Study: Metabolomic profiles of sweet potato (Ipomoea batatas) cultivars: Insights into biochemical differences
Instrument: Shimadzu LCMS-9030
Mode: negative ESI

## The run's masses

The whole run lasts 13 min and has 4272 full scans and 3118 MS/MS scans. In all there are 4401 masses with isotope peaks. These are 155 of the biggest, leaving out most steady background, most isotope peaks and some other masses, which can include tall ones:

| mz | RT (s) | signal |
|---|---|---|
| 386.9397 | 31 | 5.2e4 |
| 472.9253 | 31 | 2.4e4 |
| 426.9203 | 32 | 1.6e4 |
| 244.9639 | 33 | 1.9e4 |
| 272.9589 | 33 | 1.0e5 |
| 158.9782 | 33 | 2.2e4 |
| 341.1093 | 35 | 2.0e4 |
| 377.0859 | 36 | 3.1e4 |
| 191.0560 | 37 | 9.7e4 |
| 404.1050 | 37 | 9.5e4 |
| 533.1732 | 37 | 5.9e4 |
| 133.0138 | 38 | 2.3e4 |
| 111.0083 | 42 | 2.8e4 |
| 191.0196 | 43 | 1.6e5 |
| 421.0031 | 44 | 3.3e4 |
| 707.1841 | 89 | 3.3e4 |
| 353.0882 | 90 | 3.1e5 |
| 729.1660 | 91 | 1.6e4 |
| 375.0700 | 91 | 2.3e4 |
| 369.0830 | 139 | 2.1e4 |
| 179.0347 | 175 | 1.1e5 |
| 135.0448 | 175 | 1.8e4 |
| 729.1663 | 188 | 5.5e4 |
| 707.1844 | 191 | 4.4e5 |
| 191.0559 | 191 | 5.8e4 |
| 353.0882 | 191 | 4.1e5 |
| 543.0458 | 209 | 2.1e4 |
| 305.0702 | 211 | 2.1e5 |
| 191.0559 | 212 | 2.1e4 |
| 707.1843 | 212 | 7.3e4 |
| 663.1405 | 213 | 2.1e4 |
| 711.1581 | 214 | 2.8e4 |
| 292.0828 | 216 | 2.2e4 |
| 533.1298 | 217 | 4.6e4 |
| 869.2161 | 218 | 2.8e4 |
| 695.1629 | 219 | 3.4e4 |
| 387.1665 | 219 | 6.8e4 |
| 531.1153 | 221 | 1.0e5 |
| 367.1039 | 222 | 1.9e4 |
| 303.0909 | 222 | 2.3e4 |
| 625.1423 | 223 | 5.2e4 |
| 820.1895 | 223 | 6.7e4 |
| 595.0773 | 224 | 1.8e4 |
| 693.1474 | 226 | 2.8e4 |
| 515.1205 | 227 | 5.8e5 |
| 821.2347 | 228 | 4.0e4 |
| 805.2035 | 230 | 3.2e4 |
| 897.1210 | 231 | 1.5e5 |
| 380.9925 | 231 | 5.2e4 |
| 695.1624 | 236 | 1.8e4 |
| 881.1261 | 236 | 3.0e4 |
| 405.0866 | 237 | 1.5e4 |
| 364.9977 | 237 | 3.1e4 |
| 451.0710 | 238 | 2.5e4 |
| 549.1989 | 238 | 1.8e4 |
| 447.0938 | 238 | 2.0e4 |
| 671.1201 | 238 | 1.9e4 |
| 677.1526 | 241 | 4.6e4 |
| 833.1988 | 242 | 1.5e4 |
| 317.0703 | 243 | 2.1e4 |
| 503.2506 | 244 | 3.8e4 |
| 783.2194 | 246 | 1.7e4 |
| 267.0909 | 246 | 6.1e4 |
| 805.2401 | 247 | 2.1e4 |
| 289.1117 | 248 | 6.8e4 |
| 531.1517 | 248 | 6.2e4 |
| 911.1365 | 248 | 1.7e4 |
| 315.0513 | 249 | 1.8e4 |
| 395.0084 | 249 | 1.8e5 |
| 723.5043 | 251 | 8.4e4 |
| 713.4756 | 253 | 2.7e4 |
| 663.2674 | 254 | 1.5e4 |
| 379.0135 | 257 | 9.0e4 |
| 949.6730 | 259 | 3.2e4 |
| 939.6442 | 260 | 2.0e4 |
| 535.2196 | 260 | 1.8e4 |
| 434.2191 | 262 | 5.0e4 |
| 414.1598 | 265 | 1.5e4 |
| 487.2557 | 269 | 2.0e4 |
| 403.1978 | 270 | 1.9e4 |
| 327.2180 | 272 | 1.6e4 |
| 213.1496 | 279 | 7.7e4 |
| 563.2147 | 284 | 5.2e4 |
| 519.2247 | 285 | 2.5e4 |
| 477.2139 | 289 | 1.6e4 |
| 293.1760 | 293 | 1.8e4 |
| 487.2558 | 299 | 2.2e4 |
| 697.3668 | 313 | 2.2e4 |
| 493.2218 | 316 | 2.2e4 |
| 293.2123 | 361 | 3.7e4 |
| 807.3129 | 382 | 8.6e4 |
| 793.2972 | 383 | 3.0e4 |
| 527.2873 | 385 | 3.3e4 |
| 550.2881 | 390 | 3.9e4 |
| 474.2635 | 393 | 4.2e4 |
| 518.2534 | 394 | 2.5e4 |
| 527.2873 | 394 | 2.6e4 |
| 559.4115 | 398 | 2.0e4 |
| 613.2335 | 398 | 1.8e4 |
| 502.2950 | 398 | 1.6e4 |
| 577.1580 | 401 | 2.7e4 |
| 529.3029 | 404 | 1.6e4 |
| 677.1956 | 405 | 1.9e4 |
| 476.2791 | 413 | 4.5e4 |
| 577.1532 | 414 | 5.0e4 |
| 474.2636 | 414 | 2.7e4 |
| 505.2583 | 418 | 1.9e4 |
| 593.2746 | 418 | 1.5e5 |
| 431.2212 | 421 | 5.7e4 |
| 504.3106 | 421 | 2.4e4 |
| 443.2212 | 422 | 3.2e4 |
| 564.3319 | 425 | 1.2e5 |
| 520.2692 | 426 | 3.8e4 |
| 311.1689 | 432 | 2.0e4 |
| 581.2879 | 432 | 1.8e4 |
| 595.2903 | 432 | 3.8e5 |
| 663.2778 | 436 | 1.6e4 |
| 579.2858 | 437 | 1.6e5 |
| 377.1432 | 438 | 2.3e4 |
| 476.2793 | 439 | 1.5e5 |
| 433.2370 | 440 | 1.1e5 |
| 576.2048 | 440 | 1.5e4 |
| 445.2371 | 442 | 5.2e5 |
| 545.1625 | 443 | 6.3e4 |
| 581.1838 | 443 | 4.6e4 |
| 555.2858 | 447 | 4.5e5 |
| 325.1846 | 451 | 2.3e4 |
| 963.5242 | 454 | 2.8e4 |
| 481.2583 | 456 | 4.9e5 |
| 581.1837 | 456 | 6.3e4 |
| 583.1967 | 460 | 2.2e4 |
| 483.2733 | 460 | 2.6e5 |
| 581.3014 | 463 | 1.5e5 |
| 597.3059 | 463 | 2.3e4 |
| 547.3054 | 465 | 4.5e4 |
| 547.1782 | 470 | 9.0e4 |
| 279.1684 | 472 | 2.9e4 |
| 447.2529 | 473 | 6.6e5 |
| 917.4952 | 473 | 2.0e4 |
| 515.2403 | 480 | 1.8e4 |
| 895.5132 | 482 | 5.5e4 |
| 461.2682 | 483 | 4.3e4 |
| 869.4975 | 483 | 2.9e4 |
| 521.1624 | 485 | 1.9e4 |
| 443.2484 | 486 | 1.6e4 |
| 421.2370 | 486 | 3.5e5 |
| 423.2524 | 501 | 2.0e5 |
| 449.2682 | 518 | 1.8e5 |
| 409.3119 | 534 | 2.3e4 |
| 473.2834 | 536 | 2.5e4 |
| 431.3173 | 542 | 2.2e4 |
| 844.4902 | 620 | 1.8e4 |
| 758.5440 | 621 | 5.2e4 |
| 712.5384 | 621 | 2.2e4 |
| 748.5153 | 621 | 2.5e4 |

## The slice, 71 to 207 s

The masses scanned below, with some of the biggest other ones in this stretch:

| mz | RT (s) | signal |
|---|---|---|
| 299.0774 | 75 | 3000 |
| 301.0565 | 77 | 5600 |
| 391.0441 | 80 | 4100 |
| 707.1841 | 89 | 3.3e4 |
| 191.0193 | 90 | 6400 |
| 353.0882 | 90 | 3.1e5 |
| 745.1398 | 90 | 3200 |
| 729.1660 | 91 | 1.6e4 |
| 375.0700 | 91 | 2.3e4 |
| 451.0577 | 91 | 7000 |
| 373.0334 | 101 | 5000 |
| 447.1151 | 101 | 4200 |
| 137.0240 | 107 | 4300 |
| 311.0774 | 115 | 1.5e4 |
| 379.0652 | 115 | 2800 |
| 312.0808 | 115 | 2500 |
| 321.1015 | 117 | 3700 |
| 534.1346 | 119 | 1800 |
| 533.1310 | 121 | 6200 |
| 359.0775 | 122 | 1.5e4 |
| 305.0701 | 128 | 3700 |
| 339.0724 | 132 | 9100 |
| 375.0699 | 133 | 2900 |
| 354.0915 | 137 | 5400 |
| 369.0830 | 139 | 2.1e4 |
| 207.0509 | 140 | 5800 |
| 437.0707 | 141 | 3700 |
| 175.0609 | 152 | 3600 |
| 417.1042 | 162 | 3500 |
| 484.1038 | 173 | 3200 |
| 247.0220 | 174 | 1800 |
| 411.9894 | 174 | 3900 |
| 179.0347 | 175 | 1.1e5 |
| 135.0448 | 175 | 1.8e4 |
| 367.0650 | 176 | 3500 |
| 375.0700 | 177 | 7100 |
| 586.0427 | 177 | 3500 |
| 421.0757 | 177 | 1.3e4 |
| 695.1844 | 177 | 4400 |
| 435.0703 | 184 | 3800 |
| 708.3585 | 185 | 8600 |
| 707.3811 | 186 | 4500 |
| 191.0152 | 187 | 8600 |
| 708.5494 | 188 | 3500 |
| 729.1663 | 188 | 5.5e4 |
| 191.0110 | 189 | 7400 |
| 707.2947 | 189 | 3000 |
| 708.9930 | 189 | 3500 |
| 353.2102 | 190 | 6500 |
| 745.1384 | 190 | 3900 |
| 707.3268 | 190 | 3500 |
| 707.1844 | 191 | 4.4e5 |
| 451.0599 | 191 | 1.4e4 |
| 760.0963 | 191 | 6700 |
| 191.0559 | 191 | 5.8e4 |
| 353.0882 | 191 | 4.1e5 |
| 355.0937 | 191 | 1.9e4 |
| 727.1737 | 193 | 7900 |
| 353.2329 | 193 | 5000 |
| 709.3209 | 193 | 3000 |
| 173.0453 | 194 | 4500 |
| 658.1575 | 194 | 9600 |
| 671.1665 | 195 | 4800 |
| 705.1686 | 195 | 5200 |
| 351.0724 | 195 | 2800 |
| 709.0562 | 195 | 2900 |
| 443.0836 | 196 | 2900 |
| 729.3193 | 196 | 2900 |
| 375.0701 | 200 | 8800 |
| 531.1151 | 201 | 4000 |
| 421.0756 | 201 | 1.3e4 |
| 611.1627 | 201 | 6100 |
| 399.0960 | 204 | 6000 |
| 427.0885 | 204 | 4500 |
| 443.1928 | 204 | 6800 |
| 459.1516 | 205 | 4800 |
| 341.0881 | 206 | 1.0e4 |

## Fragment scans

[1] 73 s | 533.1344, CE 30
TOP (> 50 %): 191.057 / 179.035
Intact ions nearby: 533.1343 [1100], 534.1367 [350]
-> Likely formula C25H26O13 ([M-H]-, ion C25H25O13-). Estimated probability 0.99.

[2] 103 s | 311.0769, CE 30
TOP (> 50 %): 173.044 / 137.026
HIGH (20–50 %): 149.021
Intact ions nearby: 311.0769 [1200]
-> The ion is C14H15O8-. This scan alone may not settle the call.

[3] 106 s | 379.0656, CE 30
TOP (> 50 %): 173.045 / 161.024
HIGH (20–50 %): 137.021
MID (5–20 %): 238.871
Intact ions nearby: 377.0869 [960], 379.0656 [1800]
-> Ion formula probably C15H16NaO10-. This ion alone may not settle the call. Estimated probability 0.53.

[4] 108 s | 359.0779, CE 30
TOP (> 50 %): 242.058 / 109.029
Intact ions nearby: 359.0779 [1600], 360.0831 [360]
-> The ion is C18H15O8-. Estimated probability 0.98.

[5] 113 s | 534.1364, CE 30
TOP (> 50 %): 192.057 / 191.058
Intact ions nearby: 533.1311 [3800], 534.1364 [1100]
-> Likely formula C25H26O13 ([M-H]-, ion C25H25O13-). What was isolated is the M+1 isotope of that ion. Estimated probability 0.86.

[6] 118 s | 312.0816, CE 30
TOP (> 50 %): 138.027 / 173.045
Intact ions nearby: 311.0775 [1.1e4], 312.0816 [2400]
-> The ion is C14H15O8-. What was isolated is the M+1 isotope of that ion.

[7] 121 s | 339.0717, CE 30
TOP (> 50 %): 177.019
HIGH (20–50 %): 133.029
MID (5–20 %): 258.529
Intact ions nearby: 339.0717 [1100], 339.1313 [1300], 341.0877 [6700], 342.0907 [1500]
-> Precursor loses C6H10O5 to 177.019. Tentatively Esculin, O=c1ccc2cc(OC3OC(CO)C(O)C(O)C3O)c(O)cc2o1 or a related isomer (C15H16O9, [M-H]-). Estimated probability 0.52. The spectrum may be mixed.

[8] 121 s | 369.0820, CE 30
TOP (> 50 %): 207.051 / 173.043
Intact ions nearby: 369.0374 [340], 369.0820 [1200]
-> The ion is C16H17O10-. This scan alone may not settle the call. Estimated probability 0.95.

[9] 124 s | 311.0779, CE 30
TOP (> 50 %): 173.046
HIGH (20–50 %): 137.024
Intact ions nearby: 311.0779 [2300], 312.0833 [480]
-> The ion is C14H15O8-. Estimated probability 1.00.

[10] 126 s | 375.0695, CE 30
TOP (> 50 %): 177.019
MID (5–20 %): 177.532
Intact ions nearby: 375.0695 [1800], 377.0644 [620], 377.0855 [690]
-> [M+Na-2H]- of C16H18O9; best candidate, uncertain: Cryptochlorogenic acid, O=C(C=Cc1ccc(O)c(O)c1)OC1C(O)CC(O)(C(=O)O)CC1O. This ion alone may not settle the call. Estimated probability 0.51.

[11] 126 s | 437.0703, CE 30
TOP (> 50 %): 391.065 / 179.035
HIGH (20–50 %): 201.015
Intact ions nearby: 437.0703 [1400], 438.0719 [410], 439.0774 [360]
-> Precursor loses CH2O2 to 391.065. Ion formula probably C17H18NaO12-. This ion alone may not settle the call. Estimated probability 0.51.

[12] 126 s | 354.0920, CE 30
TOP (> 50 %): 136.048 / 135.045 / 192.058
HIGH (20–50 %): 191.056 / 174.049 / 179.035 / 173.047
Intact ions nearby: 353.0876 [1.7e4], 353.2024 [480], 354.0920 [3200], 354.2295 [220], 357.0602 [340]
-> The ion is C16H17O9-. What was isolated is the M+1 isotope of that ion. Estimated probability 0.98.

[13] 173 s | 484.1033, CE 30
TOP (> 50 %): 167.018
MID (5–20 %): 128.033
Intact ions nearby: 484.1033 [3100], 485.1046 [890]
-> Likely formula C19H23N3O10S ([M-H]-, ion C19H22N3O10S-). This scan alone may not settle the call. Estimated probability 0.72.
Candidates for C19H23N3O10S [M-H]-, with the chance of each:
31% NC(CCC(=O)NC(CSc1c(C=CC(=O)O)ccc(O)c1O)C(=O)NCC(=O)O)C(=O)O
5% NC(CCC(=O)NC(CSC(=Cc1ccc(O)c(O)c1)C(=O)O)C(=O)NCC(=O)O)C(=O)O
64% not listed

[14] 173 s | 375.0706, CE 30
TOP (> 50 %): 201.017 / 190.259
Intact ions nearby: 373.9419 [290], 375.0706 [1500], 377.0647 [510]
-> [M+Na-2H]- of C16H18O9; probably Chlorogenic Acid, O=C(C=Cc1ccc(O)c(O)c1)OC1CC(O)(C(=O)O)CC(O)C1O or a near isomer. This ion alone may not settle the call. Estimated probability 0.76.

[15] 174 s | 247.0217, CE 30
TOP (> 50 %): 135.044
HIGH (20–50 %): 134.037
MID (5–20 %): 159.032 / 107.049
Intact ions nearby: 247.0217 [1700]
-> Ion formula probably C10H8NaO6-. This ion alone may not settle the call. Estimated probability 0.60.

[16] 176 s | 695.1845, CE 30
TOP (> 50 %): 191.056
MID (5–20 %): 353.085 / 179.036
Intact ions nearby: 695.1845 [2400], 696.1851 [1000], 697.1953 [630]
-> Likely formula C31H36O18 ([M-H]-, ion C31H35O18-). Estimated probability 0.78.

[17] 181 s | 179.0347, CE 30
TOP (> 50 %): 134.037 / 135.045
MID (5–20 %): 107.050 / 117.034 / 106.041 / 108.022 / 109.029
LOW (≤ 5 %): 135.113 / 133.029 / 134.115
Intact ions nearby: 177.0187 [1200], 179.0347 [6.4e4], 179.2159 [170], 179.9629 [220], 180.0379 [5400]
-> [M-H]- of Caffeic acid (C9H8O4); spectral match. O=C(O)C=Cc1ccc(O)c(O)c1 Isomers are not excluded.

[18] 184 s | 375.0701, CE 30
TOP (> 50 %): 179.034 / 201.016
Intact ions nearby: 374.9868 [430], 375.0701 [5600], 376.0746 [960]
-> Likely Chlorogenic Acid, O=C(C=Cc1ccc(O)c(O)c1)OC1CC(O)(C(=O)O)CC(O)C1O (C16H18O9, [M+Na-2H]-). This ion alone may not settle the call. Estimated probability 0.84.

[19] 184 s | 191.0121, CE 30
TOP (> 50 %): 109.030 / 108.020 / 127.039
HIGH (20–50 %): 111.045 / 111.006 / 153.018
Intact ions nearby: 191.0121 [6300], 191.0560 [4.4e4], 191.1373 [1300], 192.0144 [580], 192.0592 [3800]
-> Precursor loses HPO3 to 111.045. Low-mass fragments fit 111.045 C6H7O2-, 109.030 C6H5O2-. The spectrum may be mixed.

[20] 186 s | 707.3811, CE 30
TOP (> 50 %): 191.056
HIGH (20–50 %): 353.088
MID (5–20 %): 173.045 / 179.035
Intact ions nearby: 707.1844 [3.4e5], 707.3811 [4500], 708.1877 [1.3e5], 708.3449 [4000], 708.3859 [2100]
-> Formula candidates: C41H55O10-, score 0.73; C33H59N2O12S-, score 0.23. Top candidate: [M-H]- of C41H56O10. The spectrum may be mixed.

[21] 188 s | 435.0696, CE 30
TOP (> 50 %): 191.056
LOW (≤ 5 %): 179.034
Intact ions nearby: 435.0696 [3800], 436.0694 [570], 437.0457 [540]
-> Ion formula probably C17H20ClO11-. This ion alone may not settle the call. Estimated probability 0.56.

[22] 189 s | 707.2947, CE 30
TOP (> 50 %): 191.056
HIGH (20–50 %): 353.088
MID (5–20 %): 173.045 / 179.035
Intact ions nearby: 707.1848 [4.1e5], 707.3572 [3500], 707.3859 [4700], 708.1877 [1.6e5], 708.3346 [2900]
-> Formula candidates: C35H47O15-, score 0.67; C36H43N4O11-, score 0.08. Top candidate: [M-H]- of C35H48O15. The spectrum may be mixed.

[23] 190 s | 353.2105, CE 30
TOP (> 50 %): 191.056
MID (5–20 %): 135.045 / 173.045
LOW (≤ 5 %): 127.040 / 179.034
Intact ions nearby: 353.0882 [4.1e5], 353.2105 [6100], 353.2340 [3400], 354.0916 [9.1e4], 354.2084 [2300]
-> Formula candidates: C16H34O6P-, score 0.87. Top candidate: [M-H]- of C16H35O6P. The spectrum may be mixed.

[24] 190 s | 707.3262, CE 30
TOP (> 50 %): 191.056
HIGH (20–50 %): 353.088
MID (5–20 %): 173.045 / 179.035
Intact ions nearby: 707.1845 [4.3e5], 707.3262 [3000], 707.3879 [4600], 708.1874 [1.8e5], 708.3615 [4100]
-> Formula candidates: C29H56O17P-, score 0.73. Top candidate: [M-H]- of C29H57O17P. The spectrum may be mixed.

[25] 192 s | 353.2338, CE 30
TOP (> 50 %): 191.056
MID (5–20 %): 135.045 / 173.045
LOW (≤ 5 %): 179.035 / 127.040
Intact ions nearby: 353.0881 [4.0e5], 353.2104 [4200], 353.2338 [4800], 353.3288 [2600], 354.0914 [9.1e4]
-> The ion is C20H33O5-. Much of the strong signal is not assigned to this ion. The spectrum may be mixed.

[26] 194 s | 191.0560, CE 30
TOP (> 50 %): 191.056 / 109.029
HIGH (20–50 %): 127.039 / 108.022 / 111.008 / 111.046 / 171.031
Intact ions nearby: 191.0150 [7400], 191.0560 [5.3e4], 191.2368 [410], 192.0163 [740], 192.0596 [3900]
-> Precursor loses CH2O2 + H2O to 127.039. [M+HCOO]- of C6H10O4; best candidate, uncertain: Conduritol, OC1C=CC(O)C(O)C1O. This scan alone may not settle the call. Estimated probability 0.57.
Candidates for C6H10O4 [M+HCOO]-, with the chance of each:
57% Conduritol, OC1C=CC(O)C(O)C1O
43% not listed

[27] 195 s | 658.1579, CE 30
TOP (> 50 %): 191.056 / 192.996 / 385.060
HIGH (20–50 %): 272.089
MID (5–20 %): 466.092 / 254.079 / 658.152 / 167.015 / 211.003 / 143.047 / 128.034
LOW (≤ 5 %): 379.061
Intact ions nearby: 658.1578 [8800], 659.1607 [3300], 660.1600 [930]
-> Ion formula probably C26H32N3O15S-. Estimated probability 0.66.

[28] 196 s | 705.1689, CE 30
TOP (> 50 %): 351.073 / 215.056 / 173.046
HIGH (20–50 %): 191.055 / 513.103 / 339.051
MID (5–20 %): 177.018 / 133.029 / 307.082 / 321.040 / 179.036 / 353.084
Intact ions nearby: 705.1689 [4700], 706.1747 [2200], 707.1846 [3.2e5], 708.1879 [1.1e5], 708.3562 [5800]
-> The ion is C32H33O18-. Estimated probability 0.98.

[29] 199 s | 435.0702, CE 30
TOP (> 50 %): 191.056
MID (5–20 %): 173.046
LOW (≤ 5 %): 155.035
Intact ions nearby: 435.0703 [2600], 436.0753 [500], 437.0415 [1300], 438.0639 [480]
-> Ion formula probably C17H20ClO11-. This ion alone may not settle the call. Estimated probability 0.72.

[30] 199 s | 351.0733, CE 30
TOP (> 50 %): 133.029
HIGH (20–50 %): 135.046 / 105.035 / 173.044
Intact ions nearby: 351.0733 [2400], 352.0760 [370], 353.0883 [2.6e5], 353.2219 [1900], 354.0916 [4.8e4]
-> Tentatively Chlorogenoquinone (Not validated), O=C(C=CC1=CC(=O)C(=O)C=C1)OC1CC(O)(C(=O)O)CC(O)C1O or a related isomer (C16H16O9, [M-H]-). Estimated probability 0.61.
Candidates for C16H16O9 [M-H]-, with the chance of each:
30% Chlorogenoquinone (Not validated), O=C(C=CC1=CC(=O)C(=O)C=C1)OC1CC(O)(C(=O)O)CC(O)C1O
70% not listed

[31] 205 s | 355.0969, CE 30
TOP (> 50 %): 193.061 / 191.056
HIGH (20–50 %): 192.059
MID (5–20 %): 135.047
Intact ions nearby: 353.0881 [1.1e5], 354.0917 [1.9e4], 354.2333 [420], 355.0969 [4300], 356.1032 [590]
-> Ion formula probably C16H17O9-. What was isolated is the M+2 isotope of that ion.

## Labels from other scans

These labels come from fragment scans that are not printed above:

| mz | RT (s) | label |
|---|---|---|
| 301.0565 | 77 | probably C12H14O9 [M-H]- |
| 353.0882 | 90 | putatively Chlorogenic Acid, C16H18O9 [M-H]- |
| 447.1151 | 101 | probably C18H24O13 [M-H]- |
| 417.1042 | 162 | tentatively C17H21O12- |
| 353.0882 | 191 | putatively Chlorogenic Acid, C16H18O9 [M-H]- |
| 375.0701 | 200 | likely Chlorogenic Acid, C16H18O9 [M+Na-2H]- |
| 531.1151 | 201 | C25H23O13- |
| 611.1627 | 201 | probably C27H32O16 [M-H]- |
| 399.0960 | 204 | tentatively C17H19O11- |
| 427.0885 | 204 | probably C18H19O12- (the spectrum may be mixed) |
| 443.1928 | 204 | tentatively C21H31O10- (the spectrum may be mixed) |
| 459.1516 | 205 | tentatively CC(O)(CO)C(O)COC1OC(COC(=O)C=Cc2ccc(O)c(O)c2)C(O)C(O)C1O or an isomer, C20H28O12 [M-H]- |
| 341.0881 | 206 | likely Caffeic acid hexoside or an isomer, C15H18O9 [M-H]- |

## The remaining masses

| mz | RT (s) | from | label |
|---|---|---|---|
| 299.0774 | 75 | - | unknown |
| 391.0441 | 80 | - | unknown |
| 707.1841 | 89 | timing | probably [2M-H]- of the molecule that gives 353.0882 (putatively Chlorogenic Acid) |
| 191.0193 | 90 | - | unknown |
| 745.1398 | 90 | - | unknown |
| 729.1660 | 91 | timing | probably [2M+Na-2H]- of the molecule that gives 353.0882 (putatively Chlorogenic Acid) |
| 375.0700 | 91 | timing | probably [M+Na-2H]- of the molecule that gives 353.0882 (putatively Chlorogenic Acid) |
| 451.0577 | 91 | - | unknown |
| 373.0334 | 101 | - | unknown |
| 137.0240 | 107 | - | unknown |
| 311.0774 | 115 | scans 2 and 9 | probably C14H15O8- |
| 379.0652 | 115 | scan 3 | tentatively C15H16NaO10- |
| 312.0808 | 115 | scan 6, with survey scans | probably an isotope peak of 311.0774 |
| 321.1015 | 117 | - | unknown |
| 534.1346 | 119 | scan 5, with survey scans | probably an isotope peak of 533.1310 |
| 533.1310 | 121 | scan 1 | probably C25H26O13 [M-H]- |
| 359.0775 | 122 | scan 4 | C18H15O8- |
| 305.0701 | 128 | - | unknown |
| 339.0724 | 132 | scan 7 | tentatively Esculin or an isomer, C15H16O9 [M-H]- (the spectrum may be mixed) |
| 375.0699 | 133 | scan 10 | tentatively Cryptochlorogenic acid, C16H18O9 [M+Na-2H]- |
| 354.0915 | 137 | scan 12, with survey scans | probably an isotope peak of 353.0881 |
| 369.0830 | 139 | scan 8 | probably C16H17O10- |
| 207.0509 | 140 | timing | probably an in-source fragment of the molecule that gives 369.0830 (C16H17O10-) |
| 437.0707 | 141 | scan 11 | tentatively C17H18NaO12- |
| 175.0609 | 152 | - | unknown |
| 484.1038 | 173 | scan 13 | probably C19H23N3O10S [M-H]- |
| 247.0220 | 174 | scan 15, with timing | probably [M-H+HCOONa]- of the molecule that gives 179.0347 (putatively Caffeic acid) |
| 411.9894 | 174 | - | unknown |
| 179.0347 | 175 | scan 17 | putatively Caffeic acid, C9H8O4 [M-H]- |
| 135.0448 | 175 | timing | probably an in-source fragment of the molecule that gives 179.0347 (putatively Caffeic acid) |
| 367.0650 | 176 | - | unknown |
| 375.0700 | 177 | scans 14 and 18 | likely Chlorogenic Acid or an isomer, C16H18O9 [M+Na-2H]- |
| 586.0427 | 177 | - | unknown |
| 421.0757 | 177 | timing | probably [M-H+HCOONa]- of the molecule that gives 375.0700 (likely Chlorogenic Acid or an isomer) |
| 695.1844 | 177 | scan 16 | probably C31H36O18 [M-H]- |
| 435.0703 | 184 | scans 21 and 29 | tentatively C17H20ClO11- |
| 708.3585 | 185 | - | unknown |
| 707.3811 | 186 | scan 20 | unknown |
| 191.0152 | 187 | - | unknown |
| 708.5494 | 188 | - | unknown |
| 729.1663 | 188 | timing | probably [2M+Na-2H]- of the molecule that gives 353.0882 (putatively Chlorogenic Acid) |
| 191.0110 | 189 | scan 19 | unknown |
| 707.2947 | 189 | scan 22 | unknown |
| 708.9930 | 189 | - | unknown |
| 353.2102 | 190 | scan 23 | unknown |
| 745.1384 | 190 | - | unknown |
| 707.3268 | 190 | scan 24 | unknown |
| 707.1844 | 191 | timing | probably [2M-H]- of the molecule that gives 353.0882 (putatively Chlorogenic Acid) |
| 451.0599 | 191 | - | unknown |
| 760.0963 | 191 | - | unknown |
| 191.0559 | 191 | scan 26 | tentatively Conduritol, C6H10O4 [M+HCOO]- |
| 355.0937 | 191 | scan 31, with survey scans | probably an isotope peak of 353.0882 |
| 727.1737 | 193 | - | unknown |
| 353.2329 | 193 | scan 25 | probably C20H33O5- (the spectrum may be mixed) |
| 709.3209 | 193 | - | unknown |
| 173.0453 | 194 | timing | probably an in-source fragment of the molecule that gives 705.1686 (C32H33O18-) |
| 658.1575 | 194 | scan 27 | tentatively C26H32N3O15S- |
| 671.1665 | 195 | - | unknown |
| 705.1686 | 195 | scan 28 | C32H33O18- |
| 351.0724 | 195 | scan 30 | tentatively Chlorogenoquinone (Not validated) or an isomer, C16H16O9 [M-H]- |
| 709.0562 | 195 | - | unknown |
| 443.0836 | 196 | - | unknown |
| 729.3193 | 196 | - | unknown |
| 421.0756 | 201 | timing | probably [M-H+HCOONa]- of the molecule that gives 375.0701 (likely Chlorogenic Acid) |

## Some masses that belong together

- At 90 s, 4 masses probably come from one molecule, putatively Chlorogenic Acid (C16H18O9): 353.0882 [M-H]-, 375.0700 [M+Na-2H]-, 707.1841 [2M-H]- and 729.1660 [2M+Na-2H]-.
- At 175 s, 3 masses probably come from one molecule, putatively Caffeic acid (C9H8O4): 179.0347 [M-H]-, 247.0220 [M-H+HCOONa]- and 135.0448 fragment.
- At 177 s, 2 masses probably come from one molecule, likely Chlorogenic Acid or an isomer (C16H18O9): 375.0700 [M+Na-2H]- and 421.0757 [M-H+HCOONa]-.
- At 191 s, 3 masses probably come from one molecule, putatively Chlorogenic Acid (C16H18O9): 353.0882 [M-H]-, 707.1844 [2M-H]- and 729.1663 [2M+Na-2H]-.
- At 200 s, 2 masses probably come from one molecule, likely Chlorogenic Acid (C16H18O9): 375.0701 [M+Na-2H]- and 421.0756 [M-H+HCOONa]-.